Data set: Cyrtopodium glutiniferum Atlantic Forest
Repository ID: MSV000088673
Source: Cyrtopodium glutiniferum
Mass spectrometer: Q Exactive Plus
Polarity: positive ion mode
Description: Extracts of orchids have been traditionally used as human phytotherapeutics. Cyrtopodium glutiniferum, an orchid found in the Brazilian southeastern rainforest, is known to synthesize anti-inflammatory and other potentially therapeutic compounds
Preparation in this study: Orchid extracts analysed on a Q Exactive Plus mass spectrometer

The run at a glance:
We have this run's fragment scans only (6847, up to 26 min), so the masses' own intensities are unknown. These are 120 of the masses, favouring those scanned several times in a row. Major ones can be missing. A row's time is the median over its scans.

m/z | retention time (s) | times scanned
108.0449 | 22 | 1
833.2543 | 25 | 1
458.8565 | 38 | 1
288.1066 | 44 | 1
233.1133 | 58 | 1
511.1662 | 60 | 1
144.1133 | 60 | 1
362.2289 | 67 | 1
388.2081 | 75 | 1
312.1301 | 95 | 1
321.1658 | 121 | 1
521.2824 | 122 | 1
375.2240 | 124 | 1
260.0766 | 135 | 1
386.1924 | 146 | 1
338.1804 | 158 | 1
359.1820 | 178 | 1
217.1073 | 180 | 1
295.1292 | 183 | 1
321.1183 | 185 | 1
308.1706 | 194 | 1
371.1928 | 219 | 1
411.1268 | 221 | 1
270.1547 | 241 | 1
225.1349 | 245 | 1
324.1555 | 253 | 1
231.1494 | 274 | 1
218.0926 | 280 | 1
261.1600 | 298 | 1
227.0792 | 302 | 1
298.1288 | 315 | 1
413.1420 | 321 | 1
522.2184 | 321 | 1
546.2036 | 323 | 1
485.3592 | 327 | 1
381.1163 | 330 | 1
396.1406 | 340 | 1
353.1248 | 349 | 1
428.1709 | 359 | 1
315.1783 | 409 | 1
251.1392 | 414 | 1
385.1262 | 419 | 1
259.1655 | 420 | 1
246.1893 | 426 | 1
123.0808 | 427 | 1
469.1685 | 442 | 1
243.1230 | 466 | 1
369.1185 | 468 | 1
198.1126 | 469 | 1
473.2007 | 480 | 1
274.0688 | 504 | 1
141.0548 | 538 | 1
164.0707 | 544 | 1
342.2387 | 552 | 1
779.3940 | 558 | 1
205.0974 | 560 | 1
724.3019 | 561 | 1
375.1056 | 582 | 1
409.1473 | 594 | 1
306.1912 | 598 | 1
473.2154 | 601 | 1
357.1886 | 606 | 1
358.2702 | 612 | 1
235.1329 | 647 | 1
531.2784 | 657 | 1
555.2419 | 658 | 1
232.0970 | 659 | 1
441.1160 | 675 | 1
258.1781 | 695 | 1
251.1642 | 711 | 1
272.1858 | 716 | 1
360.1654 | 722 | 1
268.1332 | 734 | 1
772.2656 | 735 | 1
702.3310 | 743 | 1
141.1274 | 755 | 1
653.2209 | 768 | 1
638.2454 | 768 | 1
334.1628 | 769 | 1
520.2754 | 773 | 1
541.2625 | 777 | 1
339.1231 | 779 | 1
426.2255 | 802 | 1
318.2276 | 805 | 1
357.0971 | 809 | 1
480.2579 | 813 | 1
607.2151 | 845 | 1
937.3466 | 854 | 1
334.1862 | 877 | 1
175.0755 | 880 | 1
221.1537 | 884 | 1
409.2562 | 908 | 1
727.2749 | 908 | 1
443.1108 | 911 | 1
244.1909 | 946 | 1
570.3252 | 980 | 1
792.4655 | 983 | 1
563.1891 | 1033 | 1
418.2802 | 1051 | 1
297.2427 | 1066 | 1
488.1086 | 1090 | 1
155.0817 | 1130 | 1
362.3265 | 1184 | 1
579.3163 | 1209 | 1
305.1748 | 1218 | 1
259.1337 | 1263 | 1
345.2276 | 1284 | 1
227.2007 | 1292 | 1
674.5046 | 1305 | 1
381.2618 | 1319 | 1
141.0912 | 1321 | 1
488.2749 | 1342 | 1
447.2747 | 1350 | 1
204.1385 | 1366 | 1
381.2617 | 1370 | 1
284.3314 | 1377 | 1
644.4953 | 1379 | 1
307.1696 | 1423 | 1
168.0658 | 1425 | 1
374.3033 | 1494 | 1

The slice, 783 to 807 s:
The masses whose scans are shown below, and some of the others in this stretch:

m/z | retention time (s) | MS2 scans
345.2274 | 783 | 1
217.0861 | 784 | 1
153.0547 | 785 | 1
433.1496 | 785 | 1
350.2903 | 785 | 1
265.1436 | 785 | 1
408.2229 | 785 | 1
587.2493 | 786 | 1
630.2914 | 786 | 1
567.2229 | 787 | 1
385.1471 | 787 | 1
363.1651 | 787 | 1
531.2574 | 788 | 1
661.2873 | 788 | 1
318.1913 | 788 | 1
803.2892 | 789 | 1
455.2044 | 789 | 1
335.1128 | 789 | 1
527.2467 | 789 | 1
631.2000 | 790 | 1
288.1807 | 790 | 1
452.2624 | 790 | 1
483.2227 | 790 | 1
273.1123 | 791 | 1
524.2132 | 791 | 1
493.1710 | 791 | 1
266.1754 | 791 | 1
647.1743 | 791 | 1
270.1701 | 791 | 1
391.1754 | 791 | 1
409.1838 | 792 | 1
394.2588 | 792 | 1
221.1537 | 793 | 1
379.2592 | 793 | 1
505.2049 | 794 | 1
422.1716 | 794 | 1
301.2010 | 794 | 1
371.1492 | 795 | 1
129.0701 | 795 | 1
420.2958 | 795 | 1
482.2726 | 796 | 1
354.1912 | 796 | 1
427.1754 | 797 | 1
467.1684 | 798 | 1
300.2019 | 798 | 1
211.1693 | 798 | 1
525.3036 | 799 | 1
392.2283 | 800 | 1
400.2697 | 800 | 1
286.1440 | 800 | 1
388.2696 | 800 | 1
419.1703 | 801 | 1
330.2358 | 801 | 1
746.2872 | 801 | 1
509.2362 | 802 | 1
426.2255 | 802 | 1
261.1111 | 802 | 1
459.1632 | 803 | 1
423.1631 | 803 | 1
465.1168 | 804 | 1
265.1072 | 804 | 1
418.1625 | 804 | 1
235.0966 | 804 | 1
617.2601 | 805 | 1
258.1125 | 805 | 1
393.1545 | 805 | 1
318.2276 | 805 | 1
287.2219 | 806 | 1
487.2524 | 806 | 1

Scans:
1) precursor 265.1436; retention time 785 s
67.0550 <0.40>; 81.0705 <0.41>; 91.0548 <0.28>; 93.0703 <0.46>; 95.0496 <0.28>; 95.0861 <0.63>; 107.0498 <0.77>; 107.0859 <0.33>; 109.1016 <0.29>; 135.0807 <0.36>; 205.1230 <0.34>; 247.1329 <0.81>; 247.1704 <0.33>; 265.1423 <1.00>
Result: Precursor loses H2O to 247.1329, C2H4O2 to 205.1230. Small ions: 135.0807 C9H11O+, 109.1016 C8H13+, 107.0859 C8H11+, 107.0498 C7H7O+, 95.0861 C7H11+, 95.0496 C6H7O+, 93.0703 C7H9+, 91.0548 C7H7+, 81.0705 C6H9+, 67.0550 C5H7+.

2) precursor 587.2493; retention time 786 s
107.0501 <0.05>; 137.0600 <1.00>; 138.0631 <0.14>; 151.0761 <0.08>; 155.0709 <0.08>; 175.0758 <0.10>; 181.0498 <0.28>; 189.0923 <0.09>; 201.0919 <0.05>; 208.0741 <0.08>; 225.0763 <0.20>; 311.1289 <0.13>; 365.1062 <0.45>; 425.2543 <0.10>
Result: Tentative composition C31H39O11+. This ion alone may not settle the call. (p = 0.61).
Peak assignments:
  107.0501: C7H7O+
  137.0600: C8H9O2+
  151.0761: C9H11O2+
  155.0709: C8H11O3+
  175.0758: C11H11O2+
  181.0498: C9H9O4+
  189.0923: C12H13O2+
  201.0919: C13H13O2+
  225.0763: C11H13O5+
  311.1289: C19H19O4+

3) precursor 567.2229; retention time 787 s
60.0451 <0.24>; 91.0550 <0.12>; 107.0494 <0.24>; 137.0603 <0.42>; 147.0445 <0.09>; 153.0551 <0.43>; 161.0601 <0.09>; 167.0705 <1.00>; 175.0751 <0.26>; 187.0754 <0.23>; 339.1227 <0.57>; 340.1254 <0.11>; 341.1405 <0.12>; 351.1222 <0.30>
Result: Tentative composition C31H35O10+. (p = 0.51).
Peak assignments:
  91.0550: C7H7+
  107.0494: C7H7O+
  137.0603: C8H9O2+
  147.0445: C9H7O2+
  153.0551: C8H9O3+
  161.0601: C10H9O2+
  167.0705: C9H11O3+
  187.0754: C12H11O2+
  341.1405: C20H21O5+

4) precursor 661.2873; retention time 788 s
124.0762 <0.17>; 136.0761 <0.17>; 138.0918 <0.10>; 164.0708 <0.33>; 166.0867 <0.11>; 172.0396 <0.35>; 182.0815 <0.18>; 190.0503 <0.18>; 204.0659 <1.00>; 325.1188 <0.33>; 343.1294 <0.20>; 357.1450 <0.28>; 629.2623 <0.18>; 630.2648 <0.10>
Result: Likely formula C35H40N4O9 ([M+H]+, ion C35H41N4O9+). (p = 0.96). Class: Tetrapyrroles and derivatives.
Peak assignments:
  124.0762: C7H10NO+
  136.0761: C8H10NO+
  138.0918: C8H12NO+
  164.0708: C9H10NO2+
  166.0867: C9H12NO2+
  172.0396: C10H6NO2+
  182.0815: C9H12NO3+
  190.0503: C10H8NO3+
  204.0659: C11H10NO3+
  325.1188: C18H17N2O4+
  343.1294: C18H19N2O5+
  357.1450: C19H21N2O5+
  629.2623: C34H37N4O8+

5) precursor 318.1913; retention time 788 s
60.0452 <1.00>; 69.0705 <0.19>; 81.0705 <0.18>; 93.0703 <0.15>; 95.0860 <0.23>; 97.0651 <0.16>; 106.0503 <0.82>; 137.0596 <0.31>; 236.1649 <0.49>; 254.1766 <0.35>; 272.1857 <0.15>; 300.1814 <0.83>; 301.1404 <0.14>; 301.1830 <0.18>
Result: Likely formula C15H27NO6 ([M+H]+, ion C15H28NO6+). (p = 0.99).
Peak assignments:
  60.0452: C2H6NO+
  69.0705: C5H9+
  81.0705: C6H9+
  93.0703: C7H9+
  95.0860: C7H11+
  97.0651: C6H9O+
  106.0503: C3H8NO3+
  137.0596: C8H9O2+
  236.1649: C14H22NO2+
  254.1766: C14H24NO3+
  300.1814: C15H26NO5+
Candidates for C15H27NO6 [M+H]+, with the chance of each:
  19% O=C(O)CCCCCCCCCCC(=O)NC(CO)C(=O)O (in silico)
  81% none of these

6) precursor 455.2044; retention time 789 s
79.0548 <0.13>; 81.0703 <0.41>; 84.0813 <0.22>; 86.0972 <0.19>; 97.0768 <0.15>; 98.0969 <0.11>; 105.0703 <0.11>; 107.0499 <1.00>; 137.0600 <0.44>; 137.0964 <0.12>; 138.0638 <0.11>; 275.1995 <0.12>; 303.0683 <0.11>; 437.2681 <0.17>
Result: Formula candidates: C22H27N6O5+, score 0.24. Small ions: 137.0964 C9H13O+, 107.0499 C7H7O+, 105.0703 C8H9+, 98.0969 C6H12N+, 97.0768 C5H9N2+, 86.0972 C5H12N+, 84.0813 C5H10N+, 81.0703 C6H9+, 79.0548 C6H7+.

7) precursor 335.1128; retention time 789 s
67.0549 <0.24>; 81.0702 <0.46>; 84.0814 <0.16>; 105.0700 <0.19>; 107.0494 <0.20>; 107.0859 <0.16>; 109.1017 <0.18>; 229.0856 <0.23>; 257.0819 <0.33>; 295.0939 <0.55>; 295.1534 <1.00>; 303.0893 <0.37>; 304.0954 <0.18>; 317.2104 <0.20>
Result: Small ions: 109.1017 C8H13+, 107.0859 C8H11+, 107.0494 C7H7O+, 105.0700 C8H9+, 84.0814 C5H10N+, 81.0702 C6H9+, 67.0549 C5H7+.

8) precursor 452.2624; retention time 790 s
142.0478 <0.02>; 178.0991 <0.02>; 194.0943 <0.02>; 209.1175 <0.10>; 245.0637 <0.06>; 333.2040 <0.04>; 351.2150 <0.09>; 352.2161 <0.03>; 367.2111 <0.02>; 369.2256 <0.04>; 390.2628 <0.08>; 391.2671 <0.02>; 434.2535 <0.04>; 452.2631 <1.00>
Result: Tentative composition C22H39NNaO7+. (p = 0.84).
Peak assignments:
  142.0478: C4H9NNaO3+
  178.0991: C11H14O2+•
  209.1175: C12H17O3+
  245.0637: C8H14NaO7+
  351.2150: C18H32NaO5+
  367.2111: C18H32NaO6+
  369.2256: C18H34NaO6+
  390.2628: C21H37NNaO4+
  434.2535: C22H37NNaO6+
  452.2631: C22H39NNaO7+ precursor

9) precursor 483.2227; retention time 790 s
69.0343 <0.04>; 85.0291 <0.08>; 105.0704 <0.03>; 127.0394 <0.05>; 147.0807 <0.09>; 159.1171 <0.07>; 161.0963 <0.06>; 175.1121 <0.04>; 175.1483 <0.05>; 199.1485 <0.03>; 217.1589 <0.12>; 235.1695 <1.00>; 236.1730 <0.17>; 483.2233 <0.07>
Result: Ion formula C24H35O10+; adduct and structure open. (p = 0.97). Class: Prenol lipids.
Peak assignments:
  85.0291: C4H5O2+
  127.0394: C6H7O3+
  147.0807: C10H11O+
  159.1171: C12H15+
  161.0963: C11H13O+
  175.1483: C13H19+
  217.1589: C15H21O+
  235.1695: C15H23O2+
  483.2233: C24H35O10+ precursor

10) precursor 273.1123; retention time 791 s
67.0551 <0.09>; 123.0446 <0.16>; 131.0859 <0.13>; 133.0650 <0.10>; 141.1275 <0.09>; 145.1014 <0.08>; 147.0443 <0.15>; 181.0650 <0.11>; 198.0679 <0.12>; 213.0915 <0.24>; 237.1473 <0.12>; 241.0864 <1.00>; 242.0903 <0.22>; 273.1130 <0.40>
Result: Likely formula C16H16O4 ([M+H]+, ion C16H17O4+). (p = 0.83).
Peak assignments:
  67.0551: C5H7+
  123.0446: C7H7O2+
  131.0859: C10H11+
  133.0650: C9H9O+
  145.1014: C11H13+
  147.0443: C9H7O2+
  181.0650: C13H9O+
  198.0679: C13H10O2+•
  213.0915: C14H13O2+
  241.0864: C15H13O3+
  273.1130: C16H17O4+ precursor

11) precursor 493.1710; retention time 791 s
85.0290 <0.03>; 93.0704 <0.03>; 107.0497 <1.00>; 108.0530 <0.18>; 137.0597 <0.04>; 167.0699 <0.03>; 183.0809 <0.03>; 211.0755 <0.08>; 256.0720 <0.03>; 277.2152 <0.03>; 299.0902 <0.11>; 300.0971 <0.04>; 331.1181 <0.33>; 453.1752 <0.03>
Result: Ion formula C24H29O11+; adduct and structure open. (p = 0.99).
Peak assignments:
  107.0497: C7H7O+
  137.0597: C8H9O2+
  211.0755: C14H11O2+
  331.1181: C18H19O6+

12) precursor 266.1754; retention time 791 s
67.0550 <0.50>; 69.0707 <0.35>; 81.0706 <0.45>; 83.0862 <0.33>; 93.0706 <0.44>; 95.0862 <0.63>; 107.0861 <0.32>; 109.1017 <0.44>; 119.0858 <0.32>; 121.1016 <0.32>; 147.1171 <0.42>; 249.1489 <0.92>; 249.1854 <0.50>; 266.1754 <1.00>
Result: Ion formula C15H24NO3+; adduct and structure open. (p = 1.00).
Peak assignments:
  67.0550: C5H7+
  69.0707: C5H9+
  81.0706: C6H9+
  83.0862: C6H11+
  93.0706: C7H9+
  95.0862: C7H11+
  107.0861: C8H11+
  109.1017: C8H13+
  119.0858: C9H11+
  121.1016: C9H13+
  147.1171: C11H15+
  249.1489: C15H21O3+
  266.1754: C15H24NO3+ precursor

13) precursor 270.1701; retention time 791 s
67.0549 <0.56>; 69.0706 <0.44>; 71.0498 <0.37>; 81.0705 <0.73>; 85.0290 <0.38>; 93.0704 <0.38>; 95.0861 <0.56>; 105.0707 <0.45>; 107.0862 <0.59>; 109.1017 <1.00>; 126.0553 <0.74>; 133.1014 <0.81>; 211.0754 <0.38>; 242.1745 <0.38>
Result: Tentative composition C14H24NO4+. (p = 0.83).
Peak assignments:
  67.0549: C5H7+
  69.0706: C5H9+
  71.0498: C4H7O+
  81.0705: C6H9+
  85.0290: C4H5O2+
  93.0704: C7H9+
  95.0861: C7H11+
  105.0707: C8H9+
  107.0862: C8H11+
  109.1017: C8H13+
  126.0553: C6H8NO2+
  133.1014: C10H13+

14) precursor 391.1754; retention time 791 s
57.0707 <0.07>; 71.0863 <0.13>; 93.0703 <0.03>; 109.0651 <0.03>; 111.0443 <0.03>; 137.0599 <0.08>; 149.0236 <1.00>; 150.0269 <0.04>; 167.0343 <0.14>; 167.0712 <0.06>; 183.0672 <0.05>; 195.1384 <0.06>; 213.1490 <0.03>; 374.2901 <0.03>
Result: Tentative composition C21H27O7+. The call may need more than this one scan. (p = 0.73).
Peak assignments:
  57.0707: C4H9+
  71.0863: C5H11+
  137.0599: C8H9O2+
  149.0236: C8H5O3+
  167.0343: C8H7O4+
  167.0712: C9H11O3+
  195.1384: C12H19O2+

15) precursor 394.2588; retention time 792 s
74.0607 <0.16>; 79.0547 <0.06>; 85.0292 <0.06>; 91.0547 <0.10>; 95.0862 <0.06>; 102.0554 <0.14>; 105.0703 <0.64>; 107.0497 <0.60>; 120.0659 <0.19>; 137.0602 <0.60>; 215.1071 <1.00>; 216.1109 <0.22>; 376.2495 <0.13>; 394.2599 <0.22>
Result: Tentative composition C22H36NO5+. (p = 0.79).
Peak assignments:
  74.0607: C3H8NO+
  79.0547: C6H7+
  85.0292: C4H5O2+
  91.0547: C7H7+
  95.0862: C7H11+
  102.0554: C4H8NO2+
  105.0703: C8H9+
  107.0497: C7H7O+
  120.0659: C4H10NO3+
  137.0602: C8H9O2+
  215.1071: C14H15O2+
  376.2495: C22H34NO4+
  394.2599: C22H36NO5+ precursor

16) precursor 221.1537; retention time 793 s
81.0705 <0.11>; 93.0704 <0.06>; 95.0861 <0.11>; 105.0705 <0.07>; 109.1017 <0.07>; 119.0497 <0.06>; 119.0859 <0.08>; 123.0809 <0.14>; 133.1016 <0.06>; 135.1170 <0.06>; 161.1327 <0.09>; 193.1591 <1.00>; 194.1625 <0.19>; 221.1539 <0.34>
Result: Ion formula C14H21O2+; adduct and structure open. (p = 1.00).
Peak assignments:
  81.0705: C6H9+
  93.0704: C7H9+
  95.0861: C7H11+
  105.0705: C8H9+
  109.1017: C8H13+
  119.0497: C8H7O+
  119.0859: C9H11+
  123.0809: C8H11O+
  133.1016: C10H13+
  135.1170: C10H15+
  161.1327: C12H17+
  193.1591: C13H21O+
  221.1539: C14H21O2+ precursor

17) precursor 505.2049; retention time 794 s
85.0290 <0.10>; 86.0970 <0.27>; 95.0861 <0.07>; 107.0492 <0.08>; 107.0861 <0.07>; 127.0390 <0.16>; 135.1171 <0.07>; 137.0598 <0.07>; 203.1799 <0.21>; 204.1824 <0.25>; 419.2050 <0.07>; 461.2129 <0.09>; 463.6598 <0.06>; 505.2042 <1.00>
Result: Precursor loses C3H2O3 to 419.2050. Small ions: 135.1171 C10H15+, 107.0861 C8H11+, 107.0492 C7H7O+, 95.0861 C7H11+, 86.0970 C5H12N+, 85.0290 C4H5O2+.

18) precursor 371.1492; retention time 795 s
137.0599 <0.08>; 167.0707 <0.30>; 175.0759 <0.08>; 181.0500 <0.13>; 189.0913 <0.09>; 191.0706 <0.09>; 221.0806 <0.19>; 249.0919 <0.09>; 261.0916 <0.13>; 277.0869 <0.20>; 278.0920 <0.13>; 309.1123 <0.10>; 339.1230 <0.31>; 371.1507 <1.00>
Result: Ion formula C21H23O6+; adduct and structure open. (p = 1.00).
Peak assignments:
  137.0599: C8H9O2+
  167.0707: C9H11O3+
  175.0759: C11H11O2+
  181.0500: C9H9O4+
  189.0913: C12H13O2+
  191.0706: C11H11O3+
  249.0919: C17H13O2+
  261.0916: C18H13O2+
  277.0869: C18H13O3+
  371.1507: C21H23O6+ precursor

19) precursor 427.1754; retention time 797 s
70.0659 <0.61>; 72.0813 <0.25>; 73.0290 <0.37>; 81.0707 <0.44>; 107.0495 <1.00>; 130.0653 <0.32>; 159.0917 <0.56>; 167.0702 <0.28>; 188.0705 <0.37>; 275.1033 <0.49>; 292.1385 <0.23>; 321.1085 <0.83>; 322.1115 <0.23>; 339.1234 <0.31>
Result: Small ions: 130.0653 C9H8N+, 107.0495 C7H7O+, 81.0707 C6H9+, 73.0290 C3H5O2+, 72.0813 C4H10N+, 70.0659 C4H8N+.

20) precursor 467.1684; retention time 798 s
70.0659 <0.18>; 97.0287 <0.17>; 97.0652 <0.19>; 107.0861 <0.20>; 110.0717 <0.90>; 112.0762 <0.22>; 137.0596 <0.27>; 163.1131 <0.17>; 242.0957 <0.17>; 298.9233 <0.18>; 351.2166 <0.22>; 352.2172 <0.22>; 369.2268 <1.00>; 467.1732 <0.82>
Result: Small ions: 112.0762 C6H10NO+, 110.0717 C5H8N3+, 107.0861 C8H11+, 97.0652 C6H9O+, 97.0287 C5H5O2+.

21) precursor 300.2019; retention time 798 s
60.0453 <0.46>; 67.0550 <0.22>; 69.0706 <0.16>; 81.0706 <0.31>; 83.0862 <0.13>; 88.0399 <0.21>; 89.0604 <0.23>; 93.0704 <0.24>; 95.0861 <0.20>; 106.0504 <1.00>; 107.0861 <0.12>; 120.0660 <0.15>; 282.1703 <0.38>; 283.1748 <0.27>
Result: Tentative composition C12H30NO7+. The call may need more than this one scan. (p = 0.72).
Peak assignments:
  67.0550: C5H7+
  69.0706: C5H9+
  81.0706: C6H9+
  83.0862: C6H11+
  89.0604: C4H9O2+
  93.0704: C7H9+
  95.0861: C7H11+
  107.0861: C8H11+

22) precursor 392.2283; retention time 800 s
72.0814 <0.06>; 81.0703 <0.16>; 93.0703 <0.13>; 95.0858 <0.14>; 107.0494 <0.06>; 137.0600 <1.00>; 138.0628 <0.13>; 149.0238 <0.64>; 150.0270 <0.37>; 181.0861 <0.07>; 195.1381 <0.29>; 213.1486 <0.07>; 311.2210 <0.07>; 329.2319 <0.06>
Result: Tentative composition C18H34NO8+. (p = 0.65).
Peak assignments:
  81.0703: C6H9+
  93.0703: C7H9+
  95.0858: C7H11+
  107.0494: C7H7O+
  137.0600: C8H9O2+
  149.0238: C8H5O3+
  181.0861: C10H13O3+
  195.1381: C12H19O2+
  213.1486: C12H21O3+

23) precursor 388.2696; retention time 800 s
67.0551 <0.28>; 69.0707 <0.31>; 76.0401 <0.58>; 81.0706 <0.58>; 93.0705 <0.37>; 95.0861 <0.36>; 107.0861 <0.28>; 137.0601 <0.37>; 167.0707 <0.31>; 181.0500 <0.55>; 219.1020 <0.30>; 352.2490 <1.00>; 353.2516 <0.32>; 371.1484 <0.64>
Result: Likely formula C20H37NO6 ([M+H]+, ion C20H38NO6+). (p = 0.86).
Peak assignments:
  67.0551: C5H7+
  69.0707: C5H9+
  76.0401: C2H6NO2+
  81.0706: C6H9+
  93.0705: C7H9+
  95.0861: C7H11+
  107.0861: C8H11+
  137.0601: C8H9O2+
  167.0707: C9H11O3+
  181.0500: C9H9O4+
  352.2490: C20H34NO4+

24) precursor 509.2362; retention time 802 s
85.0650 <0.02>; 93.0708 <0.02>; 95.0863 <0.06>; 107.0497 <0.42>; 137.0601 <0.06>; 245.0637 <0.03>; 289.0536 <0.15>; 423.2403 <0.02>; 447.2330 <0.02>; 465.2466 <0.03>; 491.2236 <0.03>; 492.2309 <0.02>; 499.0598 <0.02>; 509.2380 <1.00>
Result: Tentative composition C24H38NaO10+. The call may need more than this one scan. (p = 0.71).
Peak assignments:
  85.0650: C5H9O+
  93.0708: C7H9+
  95.0863: C7H11+
  107.0497: C7H7O+
  137.0601: C8H9O2+
  245.0637: C8H14NaO7+
  289.0536: C9H14NaO9+
  423.2403: C23H35O7+
  465.2466: C23H38NaO8+
  509.2380: C24H38NaO10+ precursor

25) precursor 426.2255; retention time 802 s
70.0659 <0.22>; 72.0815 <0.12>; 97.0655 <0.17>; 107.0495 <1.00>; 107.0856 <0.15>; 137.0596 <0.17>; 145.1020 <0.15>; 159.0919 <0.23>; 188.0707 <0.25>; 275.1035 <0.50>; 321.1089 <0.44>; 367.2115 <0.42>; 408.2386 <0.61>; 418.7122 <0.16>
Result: Elutes with scan 23, and together they fit one molecule, C20H37NO6, as [M+H]+ there and [M+K]+ here. That would make the ion C20H37KNO6+.

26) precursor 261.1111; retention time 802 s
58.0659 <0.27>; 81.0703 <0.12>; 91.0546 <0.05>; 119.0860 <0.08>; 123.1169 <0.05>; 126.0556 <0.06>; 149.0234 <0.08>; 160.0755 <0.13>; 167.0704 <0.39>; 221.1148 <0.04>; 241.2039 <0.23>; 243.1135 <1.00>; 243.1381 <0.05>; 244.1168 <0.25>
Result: Small ions: 126.0556 C6H8NO2+, 119.0860 C9H11+, 81.0703 C6H9+.

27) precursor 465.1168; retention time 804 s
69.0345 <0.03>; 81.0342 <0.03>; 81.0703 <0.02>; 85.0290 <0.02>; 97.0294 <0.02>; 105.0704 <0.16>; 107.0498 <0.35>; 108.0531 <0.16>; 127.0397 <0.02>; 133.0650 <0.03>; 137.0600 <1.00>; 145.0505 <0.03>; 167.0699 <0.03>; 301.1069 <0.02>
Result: Small ions: 107.0498 C7H7O+, 105.0704 C8H9+.

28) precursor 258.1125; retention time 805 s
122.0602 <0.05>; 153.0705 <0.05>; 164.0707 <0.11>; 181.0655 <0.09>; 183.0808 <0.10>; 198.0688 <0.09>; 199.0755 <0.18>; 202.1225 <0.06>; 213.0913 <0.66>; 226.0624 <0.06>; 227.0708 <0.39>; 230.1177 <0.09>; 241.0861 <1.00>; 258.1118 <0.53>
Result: Formula candidates: C15H16NO3+, score 0.94. Under C15H16NO3+: fragments: 241.0861 C15H13O3+, 230.1177 C14H16NO2+, 227.0708 C14H11O3+, 213.0913 C14H13O2+, 202.1225 C13H16NO+, 199.0755 C13H11O2+, 183.0808 C13H11O+, 181.0655 C13H9O+, 164.0707 C9H10NO2+, 153.0705 C12H9+, 122.0602 C7H8NO+. Precursor loses NH3 to 241.0861, CH5N to 227.0708, CH3NO to 213.0913.

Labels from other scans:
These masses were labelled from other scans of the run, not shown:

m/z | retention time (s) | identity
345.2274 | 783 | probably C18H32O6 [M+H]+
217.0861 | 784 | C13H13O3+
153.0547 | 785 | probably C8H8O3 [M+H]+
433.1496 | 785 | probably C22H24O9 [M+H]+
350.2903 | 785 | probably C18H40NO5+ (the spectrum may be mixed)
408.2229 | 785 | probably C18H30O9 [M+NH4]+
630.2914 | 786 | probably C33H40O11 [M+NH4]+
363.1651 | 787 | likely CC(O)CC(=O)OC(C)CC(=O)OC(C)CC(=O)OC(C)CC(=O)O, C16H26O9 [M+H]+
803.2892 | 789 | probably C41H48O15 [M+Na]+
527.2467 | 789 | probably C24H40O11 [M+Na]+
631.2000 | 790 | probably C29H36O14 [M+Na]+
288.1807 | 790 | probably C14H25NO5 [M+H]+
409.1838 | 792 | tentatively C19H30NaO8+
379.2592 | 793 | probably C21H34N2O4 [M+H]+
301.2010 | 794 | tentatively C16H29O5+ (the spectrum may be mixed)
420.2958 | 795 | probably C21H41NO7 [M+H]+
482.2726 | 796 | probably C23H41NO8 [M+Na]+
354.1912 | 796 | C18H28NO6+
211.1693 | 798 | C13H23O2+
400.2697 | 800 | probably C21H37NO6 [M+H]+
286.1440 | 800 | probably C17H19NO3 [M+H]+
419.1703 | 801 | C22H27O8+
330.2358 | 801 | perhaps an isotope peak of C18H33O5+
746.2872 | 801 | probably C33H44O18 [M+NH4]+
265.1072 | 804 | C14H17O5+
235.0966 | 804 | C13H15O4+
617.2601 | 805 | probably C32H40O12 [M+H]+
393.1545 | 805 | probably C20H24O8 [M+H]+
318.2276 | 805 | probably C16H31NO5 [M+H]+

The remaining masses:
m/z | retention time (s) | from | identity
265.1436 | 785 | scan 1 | unlabelled
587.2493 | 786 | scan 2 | tentatively C31H39O11+
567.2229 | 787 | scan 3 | tentatively C31H35O10+
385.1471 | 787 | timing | probably [M+Na]+ of the molecule that gives 363.1651 (C16H26O9)
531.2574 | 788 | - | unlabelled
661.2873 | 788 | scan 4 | probably C35H40N4O9 [M+H]+
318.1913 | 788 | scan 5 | probably C15H27NO6 [M+H]+
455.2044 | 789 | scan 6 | unlabelled
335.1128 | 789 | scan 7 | unlabelled
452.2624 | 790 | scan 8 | tentatively C22H39NNaO7+
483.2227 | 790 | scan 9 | C24H35O10+
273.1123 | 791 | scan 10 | probably C16H16O4 [M+H]+
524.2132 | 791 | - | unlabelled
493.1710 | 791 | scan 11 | C24H29O11+
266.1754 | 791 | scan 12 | C15H24NO3+
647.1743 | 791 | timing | probably [M+K]+ of the molecule that gives 631.2000 (C29H36O14)
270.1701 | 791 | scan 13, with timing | probably [M+H-H2O]+ of the molecule that gives 288.1807 (C14H25NO5)
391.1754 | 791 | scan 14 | tentatively C21H27O7+
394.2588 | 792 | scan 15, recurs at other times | tentatively C22H36NO5+ (perhaps background, or a peak's tail)
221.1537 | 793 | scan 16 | C14H21O2+
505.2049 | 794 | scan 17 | unlabelled
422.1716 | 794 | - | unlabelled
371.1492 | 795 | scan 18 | C21H23O6+
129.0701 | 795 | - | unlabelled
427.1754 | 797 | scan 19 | unlabelled
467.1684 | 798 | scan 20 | unlabelled
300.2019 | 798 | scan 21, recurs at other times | tentatively C12H30NO7+ (perhaps background, or a peak's tail)
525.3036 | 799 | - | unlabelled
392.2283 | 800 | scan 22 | tentatively C18H34NO8+
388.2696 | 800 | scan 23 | probably C20H37NO6 [M+H]+
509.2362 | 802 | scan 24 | tentatively C24H38NaO10+
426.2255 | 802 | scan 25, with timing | probably [M+K]+ of the molecule that gives 388.2696 (C20H37NO6)
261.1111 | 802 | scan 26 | unlabelled
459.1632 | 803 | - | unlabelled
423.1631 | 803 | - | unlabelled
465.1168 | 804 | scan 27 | unlabelled
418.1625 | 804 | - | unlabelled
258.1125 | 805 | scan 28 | unlabelled
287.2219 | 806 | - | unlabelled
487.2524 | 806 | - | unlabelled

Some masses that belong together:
- At 787 s, 2 masses probably come from one molecule, likely CC(O)CC(=O)OC(C)CC(=O)OC(C)CC(=O)OC(C)CC(=O)O (C16H26O9): 363.1651 [M+H]+ and 385.1471 [M+Na]+.
- At 790 s, 2 masses probably come from one molecule, C29H36O14: 631.2000 [M+Na]+ and 647.1743 [M+K]+.
- At 790 s, 2 masses probably come from one molecule, C14H25NO5: 288.1807 [M+H]+ and 270.1701 [M+H-H2O]+.
- At 800 s, 2 masses probably come from one molecule, C20H37NO6: 388.2696 [M+H]+ and 426.2255 [M+K]+.